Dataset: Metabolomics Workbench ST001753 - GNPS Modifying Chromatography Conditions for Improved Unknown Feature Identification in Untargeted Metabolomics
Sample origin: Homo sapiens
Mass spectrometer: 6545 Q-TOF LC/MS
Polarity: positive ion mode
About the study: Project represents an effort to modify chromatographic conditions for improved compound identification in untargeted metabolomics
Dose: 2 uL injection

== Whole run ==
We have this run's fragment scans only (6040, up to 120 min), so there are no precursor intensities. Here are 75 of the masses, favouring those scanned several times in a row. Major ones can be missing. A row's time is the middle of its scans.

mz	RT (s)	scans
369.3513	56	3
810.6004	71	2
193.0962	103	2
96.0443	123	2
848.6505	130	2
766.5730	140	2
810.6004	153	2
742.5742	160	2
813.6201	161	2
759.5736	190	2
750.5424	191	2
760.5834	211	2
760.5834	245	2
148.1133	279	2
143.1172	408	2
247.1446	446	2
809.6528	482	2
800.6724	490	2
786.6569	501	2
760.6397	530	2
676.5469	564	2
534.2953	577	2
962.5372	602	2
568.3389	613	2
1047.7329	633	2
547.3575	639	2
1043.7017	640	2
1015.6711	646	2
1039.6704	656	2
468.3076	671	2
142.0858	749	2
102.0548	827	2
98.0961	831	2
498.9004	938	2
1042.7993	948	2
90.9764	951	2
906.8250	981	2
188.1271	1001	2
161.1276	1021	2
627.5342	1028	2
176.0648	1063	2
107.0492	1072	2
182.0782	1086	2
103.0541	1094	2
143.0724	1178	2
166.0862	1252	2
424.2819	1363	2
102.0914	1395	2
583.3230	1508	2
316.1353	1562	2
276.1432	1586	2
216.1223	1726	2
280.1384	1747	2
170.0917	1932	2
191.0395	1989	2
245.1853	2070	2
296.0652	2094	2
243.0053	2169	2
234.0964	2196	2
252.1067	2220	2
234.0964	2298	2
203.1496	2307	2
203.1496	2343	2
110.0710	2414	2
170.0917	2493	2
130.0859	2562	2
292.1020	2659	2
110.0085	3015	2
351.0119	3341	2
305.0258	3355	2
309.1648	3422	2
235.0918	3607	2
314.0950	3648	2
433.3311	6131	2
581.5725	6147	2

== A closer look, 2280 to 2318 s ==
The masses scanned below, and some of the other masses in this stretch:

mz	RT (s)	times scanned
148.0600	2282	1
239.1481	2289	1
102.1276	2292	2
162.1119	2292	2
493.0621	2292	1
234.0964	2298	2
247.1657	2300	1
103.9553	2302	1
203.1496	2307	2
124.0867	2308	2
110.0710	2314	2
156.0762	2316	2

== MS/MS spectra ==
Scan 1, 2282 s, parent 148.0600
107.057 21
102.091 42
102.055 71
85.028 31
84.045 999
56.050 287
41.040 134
Neutral formula C5H9NO4 ([M+H]+); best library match glutamic acid, SMILES NC(CCC(=O)O)C(=O)O. Class: Organic acids and derivatives / Carboxylic acids and derivatives.
Peak formulas, by exact mass: 41.040 = C3H5+ (C2H5NO4 lost); 56.050 = C3H6N+ (C2H4O4 lost); 84.045 = C4H6NO+ (CH2O2 + H2O lost); 85.028 = C4H5O2+ (CH5NO2 lost); 102.055 = C4H8NO2+ (CH2O2 lost)

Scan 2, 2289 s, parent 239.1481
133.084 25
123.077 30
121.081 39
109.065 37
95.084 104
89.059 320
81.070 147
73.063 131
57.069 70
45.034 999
C10H23O6+; most likely C10H22O6 as [M+H]+. No structure assigned. Estimated probability 0.90. Class: Organooxygen compounds.
Peak formulas, by exact mass: 45.034 = C2H5O+ (C8H18O5 lost); 57.069 = C4H9+ (C6H14O6 lost); 81.070 = C6H9+; 89.059 = C4H9O2+ (C6H14O4 lost)

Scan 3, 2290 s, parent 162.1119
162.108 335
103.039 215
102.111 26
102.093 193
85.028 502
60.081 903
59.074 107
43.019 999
The ion is C7H16NO3+. Estimated probability 1.00. Class: Organonitrogen compounds.
Peak formulas, by exact mass: 43.019 = C2H3O+ (C5H13NO2 lost); 60.081 = C3H10N+ (C4H6O3 lost); 85.028 = C4H5O2+; 103.039 = C4H7O3+ (C3H9N lost)

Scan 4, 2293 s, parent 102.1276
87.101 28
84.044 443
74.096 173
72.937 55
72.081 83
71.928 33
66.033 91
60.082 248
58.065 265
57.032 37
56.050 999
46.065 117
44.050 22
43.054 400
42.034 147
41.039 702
C6H16N+; most likely C6H15N as [M+H]+. No structure assigned. Estimated probability 0.95. Class: Organonitrogen compounds.
Peak formulas, by exact mass: 41.039 = C3H5+; 43.054 = C3H7+ (C3H9N lost); 46.065 = C2H8N+ (C4H8 lost); 58.065 = C3H8N+ (C3H8 lost); 60.082 = C3H10N+ (C3H6 lost); 72.081 = C4H10N+ (C2H6 lost); 74.096 = C4H12N+ (C2H4 lost)
Structure candidates for C6H15N [M+H]+, most likely first: 0.28 Triethylamine, CCN(CC)CC; 0.04 Dipropylamine, CCCNCCC; 0.04 hexylamine, CCCCCCN; 0.64 something else

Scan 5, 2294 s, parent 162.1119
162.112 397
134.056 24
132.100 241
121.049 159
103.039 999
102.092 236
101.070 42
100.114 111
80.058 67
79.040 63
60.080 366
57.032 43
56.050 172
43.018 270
The ion is C7H16NO3+. Estimated probability 1.00. Class: Organonitrogen compounds.
Peak formulas, by exact mass: 43.018 = C2H3O+ (C5H13NO2 lost); 56.050 = C3H6N+ (C4H10O3 lost); 60.080 = C3H10N+ (C4H6O3 lost); 102.092 = C5H12NO+ (C2H4O2 lost); 103.039 = C4H7O3+ (C3H9N lost); 162.112 = precursor

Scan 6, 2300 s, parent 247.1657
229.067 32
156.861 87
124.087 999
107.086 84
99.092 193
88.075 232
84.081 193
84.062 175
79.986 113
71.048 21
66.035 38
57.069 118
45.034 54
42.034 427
Ion formula probably C12H19N6+. This ion alone may not settle the call. Estimated probability 0.77.
Peak formulas, by exact mass: 42.034 = C2H4N+; 57.069 = C4H9+ (C8H10N6 lost); 84.081 = C5H10N+ (C7H9N5 lost); 99.092 = C5H11N2+ (C7H8N4 lost); 107.086 = C8H11+ (C4H8N6 lost); 124.087 = C6H10N3+ (C6H9N3 lost)

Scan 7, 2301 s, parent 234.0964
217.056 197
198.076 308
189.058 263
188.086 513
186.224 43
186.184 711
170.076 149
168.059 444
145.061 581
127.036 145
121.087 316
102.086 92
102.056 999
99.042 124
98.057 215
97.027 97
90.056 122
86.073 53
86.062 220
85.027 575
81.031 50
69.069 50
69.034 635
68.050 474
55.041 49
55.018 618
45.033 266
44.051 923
Ion formula probably C9H16NO6+. A better scan would help confirm this.

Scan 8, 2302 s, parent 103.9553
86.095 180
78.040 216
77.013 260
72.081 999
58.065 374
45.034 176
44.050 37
No confident match or formula.

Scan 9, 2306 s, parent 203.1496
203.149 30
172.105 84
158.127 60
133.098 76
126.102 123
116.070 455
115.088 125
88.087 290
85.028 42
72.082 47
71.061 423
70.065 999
Neutral formula C8H18N4O2 ([M+H]+); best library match Symmetric dimethylarginine, SMILES CN=C(NC)NCCCC(N)C(=O)O. Compound class: Organic acids and derivatives / Carboxylic acids and derivatives.
Peak formulas, by exact mass: 70.065 = C4H8N+ (C4H11N3O2 lost); 71.061 = C3H7N2+ (C5H12N2O2 lost); 72.082 = C4H10N+ (C4H9N3O2 lost); 88.087 = C3H10N3+ (C5H9NO2 lost); 116.070 = C5H10NO2+ (piece *CCCC(N)C(=O)O); 126.102 = C6H12N3+ (C2H7NO2 lost); 133.098 = C5H13N2O2+ (piece *NCCCC(N)C(=O)O); 203.149 = precursor

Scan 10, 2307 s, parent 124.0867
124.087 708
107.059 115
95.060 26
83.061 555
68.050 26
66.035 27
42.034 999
The ion is C6H10N3+. Estimated probability 1.00.
Peak formulas, by exact mass: 42.034 = C2H4N+ (C4H6N2 lost); 83.061 = C4H7N2+ (C2H3N lost); 124.087 = precursor

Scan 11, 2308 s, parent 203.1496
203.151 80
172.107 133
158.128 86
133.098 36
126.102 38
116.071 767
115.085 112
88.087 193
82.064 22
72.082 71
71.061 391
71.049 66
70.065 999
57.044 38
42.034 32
Level 2: Symmetric dimethylarginine | C8H18N4O2 | [M+H]+ | CN=C(NC)NCCCC(N)C(=O)O. Compound class: Organic acids and derivatives / Carboxylic acids and derivatives.
Peak formulas, by exact mass: 70.065 = C4H8N+ (C4H11N3O2 lost); 71.061 = C3H7N2+ (C5H12N2O2 lost); 88.087 = C3H10N3+ (C5H9NO2 lost); 115.085 = C5H11N2O+ (C3H8N2O lost); 116.071 = C5H10NO2+ (piece *CCCC(N)C(=O)O); 126.102 = C6H12N3+ (C2H7NO2 lost); 158.128 = C7H16N3O+ (CH3NO lost); 172.107 = C7H14N3O2+ (CH5N lost); 203.151 = precursor

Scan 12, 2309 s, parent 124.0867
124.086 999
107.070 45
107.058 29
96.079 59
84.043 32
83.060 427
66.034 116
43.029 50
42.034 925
The ion is C6H10N3+. Estimated probability 0.98.
Peak formulas, by exact mass: 42.034 = C2H4N+ (C4H6N2 lost); 66.034 = C4H4N+ (C2H6N2 lost); 83.060 = C4H7N2+ (C2H3N lost); 124.086 = precursor

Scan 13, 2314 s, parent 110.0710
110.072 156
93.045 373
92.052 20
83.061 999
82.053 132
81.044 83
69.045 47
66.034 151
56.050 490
The ion is C5H8N3+. Estimated probability 1.00.
Peak formulas, by exact mass: 56.050 = C3H6N+ (C2H2N2 lost); 66.034 = C4H4N+ (CH4N2 lost); 69.045 = C3H5N2+ (C2H3N lost); 81.044 = C4H5N2+ (CH3N lost); 83.061 = C4H7N2+ (HCN lost); 93.045 = C5H5N2+ (NH3 lost); 110.072 = precursor

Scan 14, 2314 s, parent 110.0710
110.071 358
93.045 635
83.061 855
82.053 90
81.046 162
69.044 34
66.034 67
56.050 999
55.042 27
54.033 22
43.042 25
The ion is C5H8N3+. May be an in-source fragment. Estimated probability 1.00.
Peak formulas, by exact mass: 56.050 = C3H6N+ (C2H2N2 lost); 66.034 = C4H4N+ (CH4N2 lost); 83.061 = C4H7N2+ (HCN lost); 93.045 = C5H5N2+ (NH3 lost); 110.071 = precursor

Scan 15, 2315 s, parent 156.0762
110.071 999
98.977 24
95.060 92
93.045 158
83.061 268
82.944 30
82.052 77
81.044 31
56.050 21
C6H9N3O2, seen as [M+H]+. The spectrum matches histidine, NC(Cc1cnc[nH]1)C(=O)O (MSI level 2). (Carboxylic acids and derivatives).
Peak formulas, by exact mass: 56.050 = C3H6N+ (C3H4N2O2 lost); 81.044 = C4H5N2+ (piece *Cc1cnc[nH]1); 83.061 = C4H7N2+ (piece *Cc1cnc[nH]1); 93.045 = C5H5N2+ (CH5NO2 lost); 95.060 = C5H7N2+ (CH3NO2 lost); 110.071 = C5H8N3+ histidine immonium

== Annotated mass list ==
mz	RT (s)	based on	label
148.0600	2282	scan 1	putatively glutamic acid, C5H9NO4 [M+H]+
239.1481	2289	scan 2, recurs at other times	probably C10H22O6 [M+H]+ (perhaps background, or a peak's tail)
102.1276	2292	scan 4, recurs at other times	probably C6H15N [M+H]+ (perhaps background, or a peak's tail)
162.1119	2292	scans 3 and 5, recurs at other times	C7H16NO3+ (perhaps background, or a peak's tail)
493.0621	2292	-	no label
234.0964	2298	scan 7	tentatively C9H16NO6+
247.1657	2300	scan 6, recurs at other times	tentatively C12H19N6+ (perhaps background, or a peak's tail)
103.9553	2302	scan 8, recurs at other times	no label (perhaps background, or a peak's tail)
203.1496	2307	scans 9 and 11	putatively Symmetric dimethylarginine, C8H18N4O2 [M+H]+
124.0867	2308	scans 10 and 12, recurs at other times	C6H10N3+ (perhaps background, or a peak's tail)
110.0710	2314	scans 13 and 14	C5H8N3+
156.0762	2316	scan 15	putatively histidine, C6H9N3O2 [M+H]+